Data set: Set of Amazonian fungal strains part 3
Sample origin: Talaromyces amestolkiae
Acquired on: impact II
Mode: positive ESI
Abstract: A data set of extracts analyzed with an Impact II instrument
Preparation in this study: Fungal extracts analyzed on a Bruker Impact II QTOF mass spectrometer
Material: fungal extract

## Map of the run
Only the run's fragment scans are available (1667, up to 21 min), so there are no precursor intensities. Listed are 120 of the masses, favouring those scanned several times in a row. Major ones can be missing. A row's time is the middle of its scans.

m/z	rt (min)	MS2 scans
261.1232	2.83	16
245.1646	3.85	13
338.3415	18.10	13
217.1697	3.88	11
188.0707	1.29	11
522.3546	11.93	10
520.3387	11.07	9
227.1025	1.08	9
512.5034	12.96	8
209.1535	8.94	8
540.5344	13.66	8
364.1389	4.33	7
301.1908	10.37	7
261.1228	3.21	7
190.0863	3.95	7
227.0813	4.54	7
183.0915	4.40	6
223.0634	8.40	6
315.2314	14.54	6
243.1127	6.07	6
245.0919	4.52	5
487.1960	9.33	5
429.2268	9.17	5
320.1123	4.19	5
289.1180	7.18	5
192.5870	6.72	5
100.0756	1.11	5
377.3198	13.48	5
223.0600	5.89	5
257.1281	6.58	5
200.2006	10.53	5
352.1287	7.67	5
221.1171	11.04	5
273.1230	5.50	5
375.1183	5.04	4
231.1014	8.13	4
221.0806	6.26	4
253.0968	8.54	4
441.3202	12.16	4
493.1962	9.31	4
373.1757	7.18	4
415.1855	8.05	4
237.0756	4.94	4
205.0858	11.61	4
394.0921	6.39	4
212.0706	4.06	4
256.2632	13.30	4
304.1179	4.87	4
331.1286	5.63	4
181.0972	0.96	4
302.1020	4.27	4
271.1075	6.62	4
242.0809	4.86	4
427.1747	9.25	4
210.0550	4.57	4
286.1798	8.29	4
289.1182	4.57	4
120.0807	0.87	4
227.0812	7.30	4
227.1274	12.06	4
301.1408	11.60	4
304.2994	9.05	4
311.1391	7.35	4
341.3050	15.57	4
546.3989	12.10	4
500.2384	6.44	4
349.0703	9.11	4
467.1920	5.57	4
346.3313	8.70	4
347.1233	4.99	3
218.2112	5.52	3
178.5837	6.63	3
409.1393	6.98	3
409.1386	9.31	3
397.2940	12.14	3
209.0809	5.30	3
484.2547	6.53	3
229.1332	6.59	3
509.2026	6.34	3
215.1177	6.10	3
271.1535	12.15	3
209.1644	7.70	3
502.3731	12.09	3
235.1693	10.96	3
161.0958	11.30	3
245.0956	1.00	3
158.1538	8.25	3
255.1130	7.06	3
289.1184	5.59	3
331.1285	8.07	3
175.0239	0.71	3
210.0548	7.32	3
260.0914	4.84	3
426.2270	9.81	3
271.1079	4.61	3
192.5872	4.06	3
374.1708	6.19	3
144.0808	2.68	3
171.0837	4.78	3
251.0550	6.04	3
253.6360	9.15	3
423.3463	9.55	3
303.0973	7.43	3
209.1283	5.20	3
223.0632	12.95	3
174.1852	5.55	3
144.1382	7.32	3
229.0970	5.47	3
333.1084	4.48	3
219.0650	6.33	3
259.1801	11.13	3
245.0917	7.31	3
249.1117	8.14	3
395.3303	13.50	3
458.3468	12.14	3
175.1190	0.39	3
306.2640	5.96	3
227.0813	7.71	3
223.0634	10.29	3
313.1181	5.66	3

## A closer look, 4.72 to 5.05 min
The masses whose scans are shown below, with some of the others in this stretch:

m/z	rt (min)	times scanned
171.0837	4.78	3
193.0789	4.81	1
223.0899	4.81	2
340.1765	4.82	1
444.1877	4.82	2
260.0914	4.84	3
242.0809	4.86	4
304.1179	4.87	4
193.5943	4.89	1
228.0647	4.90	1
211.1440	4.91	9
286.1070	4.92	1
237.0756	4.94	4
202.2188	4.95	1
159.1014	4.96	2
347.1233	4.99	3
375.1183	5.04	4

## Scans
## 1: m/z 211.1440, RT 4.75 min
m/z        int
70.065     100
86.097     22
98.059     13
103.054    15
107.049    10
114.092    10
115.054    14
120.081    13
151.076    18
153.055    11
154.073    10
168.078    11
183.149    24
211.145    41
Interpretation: [M+H]+ of C11H18N2O2; probably Cyclo(proline-leucine), CC(C)CC1NC(=O)C2CCCN2C1=O or a near isomer. Class: Carboxylic acids and derivatives.
Peaks:
- 211.145 = precursor
- 183.149 = C10H19N2O+
- 151.076 = C9H11O2+
- 120.081 = C8H10N+
- 115.054 = C9H7+
- 114.092 = C6H12NO+
- 107.049 = C7H7O+
- 103.054 = C8H7+
- 98.059 = C5H8NO+
- 86.097 = C5H12N+
- 70.065 = C4H8N+

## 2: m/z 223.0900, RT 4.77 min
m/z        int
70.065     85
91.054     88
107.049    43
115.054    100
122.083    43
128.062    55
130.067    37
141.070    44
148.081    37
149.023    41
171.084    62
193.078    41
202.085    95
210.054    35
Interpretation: Small ions: 115.054 C9H7+, 107.049 C7H7O+, 91.054 C7H7+, 70.065 C4H8N+.

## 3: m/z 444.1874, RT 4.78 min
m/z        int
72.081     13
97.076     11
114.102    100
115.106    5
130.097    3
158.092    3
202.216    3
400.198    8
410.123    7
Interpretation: Ranked ion formulas (unconfirmed): C21H26N5O6+, score 0.27. Small ions: 114.102 C5H12N3+, 97.076 C5H9N2+, 72.081 C4H10N+.

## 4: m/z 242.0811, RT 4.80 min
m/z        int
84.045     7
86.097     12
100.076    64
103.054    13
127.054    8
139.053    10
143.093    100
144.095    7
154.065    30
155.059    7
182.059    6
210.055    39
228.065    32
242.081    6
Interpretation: C14H12NO3+; most likely C14H11NO3 as [M+H]+. No structure assigned.

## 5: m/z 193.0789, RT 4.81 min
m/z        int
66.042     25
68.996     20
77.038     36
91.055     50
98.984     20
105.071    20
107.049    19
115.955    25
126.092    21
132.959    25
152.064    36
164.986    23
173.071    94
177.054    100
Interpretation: Small ions: 77.038 C6H5+.

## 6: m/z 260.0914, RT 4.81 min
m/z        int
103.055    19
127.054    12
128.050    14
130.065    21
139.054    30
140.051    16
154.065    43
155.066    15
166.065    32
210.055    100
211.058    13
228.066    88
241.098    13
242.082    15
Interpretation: C14H14NO4+; most likely C14H13NO4 as [M+H]+. No structure assigned.
Peaks:
- 242.082 = C14H12NO3+
- 228.066 = C13H10NO3+
- 210.055 = C13H8NO2+
- 166.065 = C12H8N+
- 154.065 = C11H8N+
- 139.054 = C11H7+
- 130.065 = C9H8N+
- 128.050 = C9H6N+
- 127.054 = C10H7+
- 103.055 = C8H7+

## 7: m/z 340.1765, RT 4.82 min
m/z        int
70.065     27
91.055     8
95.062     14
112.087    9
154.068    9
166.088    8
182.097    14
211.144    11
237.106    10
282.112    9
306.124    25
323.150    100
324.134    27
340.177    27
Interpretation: Tentative composition C18H22N5O2+.
Peaks:
- 340.177 = precursor
- 323.150 = C18H19N4O2+
- 182.097 = C13H12N+
- 112.087 = C5H10N3+
- 70.065 = C4H8N+

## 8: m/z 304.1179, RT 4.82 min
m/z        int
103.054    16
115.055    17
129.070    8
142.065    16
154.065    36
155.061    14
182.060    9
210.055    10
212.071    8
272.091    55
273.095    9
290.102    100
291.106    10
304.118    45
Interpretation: C16H18NO5+; most likely C16H17NO5 as [M+H]+. No structure assigned.
Ranked candidates for C16H17NO5 [M+H]+:
- COC(=O)c1cn(CCO)c(C(O)c2ccccc2)cc1=O (in silico) 0.12
- none of these 0.88
Peaks:
- 304.118 = precursor
- 290.102 = C15H16NO5+
- 272.091 = C15H14NO4+
- 212.071 = C13H10NO2+
- 210.055 = C13H8NO2+
- 182.060 = C12H8NO+
- 154.065 = C11H8N+
- 142.065 = C10H8N+
- 129.070 = C10H9+
- 115.055 = C9H7+
- 103.054 = C8H7+

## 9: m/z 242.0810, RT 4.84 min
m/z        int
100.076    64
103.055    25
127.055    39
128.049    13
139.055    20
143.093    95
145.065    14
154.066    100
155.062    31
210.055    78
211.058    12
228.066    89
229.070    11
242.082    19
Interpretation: Appears at about the same time as scan 6, and together they fit one molecule, C14H13NO4, as [M+H]+ there and [M+H-H2O]+ here. That would make the ion C14H12NO3+.
Peaks:
- 242.082 = precursor
- 228.066 = C13H10NO3+
- 210.055 = C13H8NO2+
- 154.066 = C11H8N+
- 145.065 = C10H9O+
- 139.055 = C11H7+
- 128.049 = C9H6N+
- 127.055 = C10H7+
- 103.055 = C8H7+

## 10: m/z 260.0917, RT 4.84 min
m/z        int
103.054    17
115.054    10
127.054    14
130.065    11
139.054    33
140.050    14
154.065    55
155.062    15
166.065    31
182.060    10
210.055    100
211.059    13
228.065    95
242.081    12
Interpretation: C14H14NO4+; most likely C14H13NO4 as [M+H]+. No structure assigned.
Peaks:
- 242.081 = C14H12NO3+
- 228.065 = C13H10NO3+
- 210.055 = C13H8NO2+
- 182.060 = C12H8NO+
- 166.065 = C12H8N+
- 154.065 = C11H8N+
- 140.050 = C10H6N+
- 139.054 = C11H7+
- 130.065 = C9H8N+
- 127.054 = C10H7+
- 115.054 = C9H7+
- 103.054 = C8H7+

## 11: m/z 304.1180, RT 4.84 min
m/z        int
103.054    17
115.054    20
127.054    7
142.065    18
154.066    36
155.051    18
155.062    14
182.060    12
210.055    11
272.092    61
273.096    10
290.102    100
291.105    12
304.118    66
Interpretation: C16H18NO5+; most likely C16H17NO5 as [M+H]+. No structure assigned.
Ranked candidates for C16H17NO5 [M+H]+:
- COC(=O)c1cn(CCO)c(C(O)c2ccccc2)cc1=O (in silico) 0.12
- none of these 0.88
Peaks:
- 304.118 = precursor
- 290.102 = C15H16NO5+
- 272.092 = C15H14NO4+
- 210.055 = C13H8NO2+
- 182.060 = C12H8NO+
- 154.066 = C11H8N+
- 142.065 = C10H8N+
- 127.054 = C10H7+
- 115.054 = C9H7+
- 103.054 = C8H7+

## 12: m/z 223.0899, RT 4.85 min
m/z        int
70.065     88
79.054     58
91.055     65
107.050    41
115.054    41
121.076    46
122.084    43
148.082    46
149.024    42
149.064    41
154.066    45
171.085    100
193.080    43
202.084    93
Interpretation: Mass differences fit CH2O to 193.080. Small ions: 121.076 C7H9N2+, 115.054 C9H7+, 91.055 C7H7+, 79.054 C6H7+, 70.065 C4H8N+.

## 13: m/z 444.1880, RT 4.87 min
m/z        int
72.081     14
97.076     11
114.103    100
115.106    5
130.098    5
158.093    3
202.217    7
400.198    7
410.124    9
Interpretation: Ranked ion formulas (unconfirmed): C19H31N3O7P+, score 0.25. Small ions: 114.103 C5H12N3+, 97.076 C5H9N2+, 72.081 C4H10N+.

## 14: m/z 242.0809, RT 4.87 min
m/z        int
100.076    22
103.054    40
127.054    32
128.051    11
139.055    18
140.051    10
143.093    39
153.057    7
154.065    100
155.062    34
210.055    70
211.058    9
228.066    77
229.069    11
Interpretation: Elutes with scan 6, and the two masses fit one molecule, C14H13NO4, as [M+H]+ there and [M+H-H2O]+ here. So this ion is probably C14H12NO3+.
Peaks:
- 228.066 = C13H10NO3+
- 210.055 = C13H8NO2+
- 154.065 = C11H8N+
- 139.055 = C11H7+
- 127.054 = C10H7+
- 103.054 = C8H7+

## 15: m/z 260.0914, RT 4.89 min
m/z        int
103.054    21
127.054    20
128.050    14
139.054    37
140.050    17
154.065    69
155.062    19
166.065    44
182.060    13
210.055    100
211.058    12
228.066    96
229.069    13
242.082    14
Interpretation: C14H14NO4+; most likely C14H13NO4 as [M+H]+. No structure assigned.
Peaks:
- 242.082 = C14H12NO3+
- 228.066 = C13H10NO3+
- 210.055 = C13H8NO2+
- 182.060 = C12H8NO+
- 166.065 = C12H8N+
- 154.065 = C11H8N+
- 140.050 = C10H6N+
- 139.054 = C11H7+
- 128.050 = C9H6N+
- 127.054 = C10H7+
- 103.054 = C8H7+

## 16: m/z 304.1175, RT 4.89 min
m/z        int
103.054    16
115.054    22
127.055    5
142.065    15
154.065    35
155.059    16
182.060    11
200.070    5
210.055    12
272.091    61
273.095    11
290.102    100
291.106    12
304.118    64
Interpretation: C16H18NO5+; most likely C16H17NO5 as [M+H]+. No structure assigned.
Ranked candidates for C16H17NO5 [M+H]+:
- COC(=O)c1cn(CCO)c(C(O)c2ccccc2)cc1=O (in silico) 0.12
- none of these 0.88
Peaks:
- 304.118 = precursor
- 290.102 = C15H16NO5+
- 272.091 = C15H14NO4+
- 210.055 = C13H8NO2+
- 200.070 = C12H10NO2+
- 182.060 = C12H8NO+
- 154.065 = C11H8N+
- 142.065 = C10H8N+
- 127.055 = C10H7+
- 115.054 = C9H7+
- 103.054 = C8H7+

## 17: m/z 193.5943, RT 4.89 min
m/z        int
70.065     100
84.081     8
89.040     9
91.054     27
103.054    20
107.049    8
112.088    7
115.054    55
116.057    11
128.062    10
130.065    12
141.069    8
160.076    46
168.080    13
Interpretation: Unknown.

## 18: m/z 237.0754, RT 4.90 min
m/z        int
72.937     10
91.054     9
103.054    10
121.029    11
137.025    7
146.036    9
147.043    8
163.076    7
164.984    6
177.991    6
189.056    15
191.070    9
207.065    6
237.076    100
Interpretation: C12H13O5+; most likely C12H12O5 as [M+H]+. No structure assigned.
Peaks:
- 237.076 = precursor
- 207.065 = C11H11O4+
- 191.070 = C11H11O3+
- 189.056 = C11H9O3+
- 163.076 = C10H11O2+
- 147.043 = C9H7O2+
- 146.036 = C9H6O2+•
- 121.029 = C7H5O2+
- 103.054 = C8H7+
- 91.054 = C7H7+

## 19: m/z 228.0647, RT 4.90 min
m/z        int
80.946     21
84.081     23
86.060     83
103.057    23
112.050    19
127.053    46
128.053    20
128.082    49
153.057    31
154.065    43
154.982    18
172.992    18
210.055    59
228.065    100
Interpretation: Ion formula C13H10NO3+; adduct and structure open.

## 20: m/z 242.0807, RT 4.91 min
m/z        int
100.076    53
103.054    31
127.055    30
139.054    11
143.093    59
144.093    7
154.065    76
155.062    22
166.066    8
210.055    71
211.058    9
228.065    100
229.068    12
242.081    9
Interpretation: Appears at about the same time as scan 6, and together they fit one molecule, C14H13NO4, as [M+H]+ there and [M+H-H2O]+ here. The ion is then C14H12NO3+.
Peaks:
- 242.081 = precursor
- 228.065 = C13H10NO3+
- 210.055 = C13H8NO2+
- 166.066 = C12H8N+
- 154.065 = C11H8N+
- 139.054 = C11H7+
- 127.055 = C10H7+
- 103.054 = C8H7+

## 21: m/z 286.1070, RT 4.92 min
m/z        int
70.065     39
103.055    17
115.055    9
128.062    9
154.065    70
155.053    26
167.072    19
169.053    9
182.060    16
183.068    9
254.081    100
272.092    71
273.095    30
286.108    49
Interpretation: C16H16NO4+; most likely C16H15NO4 as [M+H]+. No structure assigned.
Peaks:
- 286.108 = precursor
- 272.092 = C15H14NO4+
- 254.081 = C15H12NO3+
- 182.060 = C12H8NO+
- 154.065 = C11H8N+
- 115.055 = C9H7+
- 103.055 = C8H7+
- 70.065 = C4H8N+

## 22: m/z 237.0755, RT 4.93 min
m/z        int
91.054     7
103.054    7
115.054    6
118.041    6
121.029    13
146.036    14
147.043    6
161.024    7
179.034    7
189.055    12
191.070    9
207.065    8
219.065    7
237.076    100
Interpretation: C12H13O5+; most likely C12H12O5 as [M+H]+. No structure assigned.
Peaks:
- 237.076 = precursor
- 219.065 = C12H11O4+
- 207.065 = C11H11O4+
- 191.070 = C11H11O3+
- 189.055 = C11H9O3+
- 179.034 = C9H7O4+
- 161.024 = C9H5O3+
- 147.043 = C9H7O2+
- 146.036 = C9H6O2+•
- 121.029 = C7H5O2+
- 118.041 = C8H6O+•
- 115.054 = C9H7+
- 103.054 = C8H7+
- 91.054 = C7H7+

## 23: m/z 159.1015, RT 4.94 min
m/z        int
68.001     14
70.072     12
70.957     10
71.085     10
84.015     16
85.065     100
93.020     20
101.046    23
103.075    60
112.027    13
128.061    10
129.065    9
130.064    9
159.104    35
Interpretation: Ion formula C8H15O3+; adduct and structure open.
Peaks:
- 103.075 = C5H11O2+
- 85.065 = C5H9O+
- 71.085 = C5H11+

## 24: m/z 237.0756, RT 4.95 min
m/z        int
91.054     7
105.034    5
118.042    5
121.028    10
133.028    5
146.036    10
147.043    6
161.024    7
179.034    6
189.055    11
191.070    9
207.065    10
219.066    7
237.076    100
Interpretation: C12H13O5+; most likely C12H12O5 as [M+H]+. No structure assigned.
Peaks:
- 237.076 = precursor
- 219.066 = C12H11O4+
- 207.065 = C11H11O4+
- 191.070 = C11H11O3+
- 189.055 = C11H9O3+
- 179.034 = C9H7O4+
- 161.024 = C9H5O3+
- 146.036 = C9H6O2+•
- 133.028 = C8H5O2+
- 121.028 = C7H5O2+
- 118.042 = C8H6O+•
- 105.034 = C7H5O+
- 91.054 = C7H7+

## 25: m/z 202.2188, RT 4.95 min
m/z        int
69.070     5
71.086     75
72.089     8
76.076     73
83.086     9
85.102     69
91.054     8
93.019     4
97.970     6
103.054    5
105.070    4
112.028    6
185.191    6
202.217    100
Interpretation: C12H28NO+; most likely C12H27NO as [M+H]+. No structure assigned.
Peaks:
- 202.217 = precursor
- 85.102 = C6H13+
- 83.086 = C6H11+
- 76.076 = C3H10NO+
- 71.086 = C5H11+
- 69.070 = C5H9+

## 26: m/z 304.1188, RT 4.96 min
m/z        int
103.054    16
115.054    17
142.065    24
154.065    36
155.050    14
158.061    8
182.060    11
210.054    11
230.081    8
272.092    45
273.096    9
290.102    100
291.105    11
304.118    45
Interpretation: C16H18NO5+; most likely C16H17NO5 as [M+H]+. No structure assigned.
Ranked candidates for C16H17NO5 [M+H]+:
- COC(=O)c1cn(CCO)c(C(O)c2ccccc2)cc1=O (in silico) 0.12
- none of these 0.88
Peaks:
- 304.118 = precursor
- 290.102 = C15H16NO5+
- 272.092 = C15H14NO4+
- 230.081 = C13H12NO3+
- 210.054 = C13H8NO2+
- 182.060 = C12H8NO+
- 158.061 = C10H8NO+
- 155.050 = C11H7O+
- 154.065 = C11H8N+
- 142.065 = C10H8N+
- 115.054 = C9H7+
- 103.054 = C8H7+

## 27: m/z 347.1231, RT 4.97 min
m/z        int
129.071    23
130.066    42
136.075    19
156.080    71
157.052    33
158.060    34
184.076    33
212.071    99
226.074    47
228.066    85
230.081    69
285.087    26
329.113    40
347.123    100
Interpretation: Best formula C17H18N2O6 as [M+H]+; not identified further.
Peaks:
- 347.123 = precursor
- 329.113 = C17H17N2O5+
- 285.087 = C15H13N2O4+
- 230.081 = C13H12NO3+
- 228.066 = C13H10NO3+
- 226.074 = C13H10N2O2+•
- 212.071 = C13H10NO2+
- 184.076 = C12H10NO+
- 158.060 = C10H8NO+
- 157.052 = C10H7NO+•
- 156.080 = C11H10N+
- 136.075 = C8H10NO+
- 129.071 = C10H9+

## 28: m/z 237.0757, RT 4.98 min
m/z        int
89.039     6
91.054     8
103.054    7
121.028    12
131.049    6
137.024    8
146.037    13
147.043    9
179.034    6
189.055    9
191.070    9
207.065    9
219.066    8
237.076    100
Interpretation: C12H13O5+; most likely C12H12O5 as [M+H]+. No structure assigned.
Peaks:
- 237.076 = precursor
- 219.066 = C12H11O4+
- 207.065 = C11H11O4+
- 191.070 = C11H11O3+
- 189.055 = C11H9O3+
- 179.034 = C9H7O4+
- 146.037 = C9H6O2+•
- 137.024 = C7H5O3+
- 131.049 = C9H7O+
- 121.028 = C7H5O2+
- 103.054 = C8H7+
- 91.054 = C7H7+
- 89.039 = C7H5+

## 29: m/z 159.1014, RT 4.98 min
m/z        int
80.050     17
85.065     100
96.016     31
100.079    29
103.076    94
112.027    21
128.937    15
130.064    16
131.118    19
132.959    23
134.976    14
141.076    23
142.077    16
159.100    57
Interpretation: Small ions: 103.076 C5H11O2+, 85.065 C5H9O+, 80.050 C5H6N+.

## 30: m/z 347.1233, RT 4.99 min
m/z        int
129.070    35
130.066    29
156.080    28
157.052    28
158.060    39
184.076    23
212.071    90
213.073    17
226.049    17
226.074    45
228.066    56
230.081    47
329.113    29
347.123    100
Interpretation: C17H19N2O6+; most likely C17H18N2O6 as [M+H]+. No structure assigned.
Peaks:
- 347.123 = precursor
- 329.113 = C17H17N2O5+
- 230.081 = C13H12NO3+
- 228.066 = C13H10NO3+
- 226.074 = C13H10N2O2+•
- 226.049 = C13H8NO3+
- 212.071 = C13H10NO2+
- 184.076 = C12H10NO+
- 158.060 = C10H8NO+
- 157.052 = C10H7NO+•
- 156.080 = C11H10N+
- 130.066 = C9H8N+
- 129.070 = C10H9+

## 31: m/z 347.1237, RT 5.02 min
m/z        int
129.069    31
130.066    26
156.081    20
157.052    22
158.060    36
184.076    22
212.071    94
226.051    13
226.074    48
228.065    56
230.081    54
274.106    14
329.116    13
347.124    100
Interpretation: C17H19N2O6+; most likely C17H18N2O6 as [M+H]+. No structure assigned.
Peaks:
- 347.124 = precursor
- 230.081 = C13H12NO3+
- 228.065 = C13H10NO3+
- 226.074 = C13H10N2O2+•
- 226.051 = C13H8NO3+
- 212.071 = C13H10NO2+
- 184.076 = C12H10NO+
- 158.060 = C10H8NO+
- 157.052 = C10H7NO+•
- 156.081 = C11H10N+
- 129.069 = C10H9+

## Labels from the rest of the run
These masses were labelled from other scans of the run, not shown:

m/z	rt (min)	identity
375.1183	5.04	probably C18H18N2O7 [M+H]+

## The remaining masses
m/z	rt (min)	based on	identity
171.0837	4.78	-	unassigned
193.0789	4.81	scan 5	unassigned
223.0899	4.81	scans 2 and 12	unassigned
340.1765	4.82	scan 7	tentatively C18H22N5O2+
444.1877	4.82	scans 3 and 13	unassigned
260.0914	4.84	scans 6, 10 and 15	probably C14H13NO4 [M+H]+
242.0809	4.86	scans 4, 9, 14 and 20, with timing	probably [M+H-H2O]+ of the molecule that gives 260.0914 (C14H13NO4)
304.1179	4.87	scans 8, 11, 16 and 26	probably C16H17NO5 [M+H]+
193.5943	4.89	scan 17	unassigned
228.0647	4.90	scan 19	probably C13H10NO3+
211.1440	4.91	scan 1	likely Cyclo(proline-leucine) or an isomer, C11H18N2O2 [M+H]+
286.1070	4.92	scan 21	probably C16H15NO4 [M+H]+
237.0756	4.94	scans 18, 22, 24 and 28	probably C12H12O5 [M+H]+
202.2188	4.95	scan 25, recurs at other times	probably C12H27NO [M+H]+ (perhaps background, or a peak's tail)
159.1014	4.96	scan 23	C8H15O3+
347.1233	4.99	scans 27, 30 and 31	probably C17H18N2O6 [M+H]+

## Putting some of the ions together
- At 4.84 min, 2 masses probably come from one molecule, C14H13NO4: 260.0914 [M+H]+ and 242.0809 [M+H-H2O]+.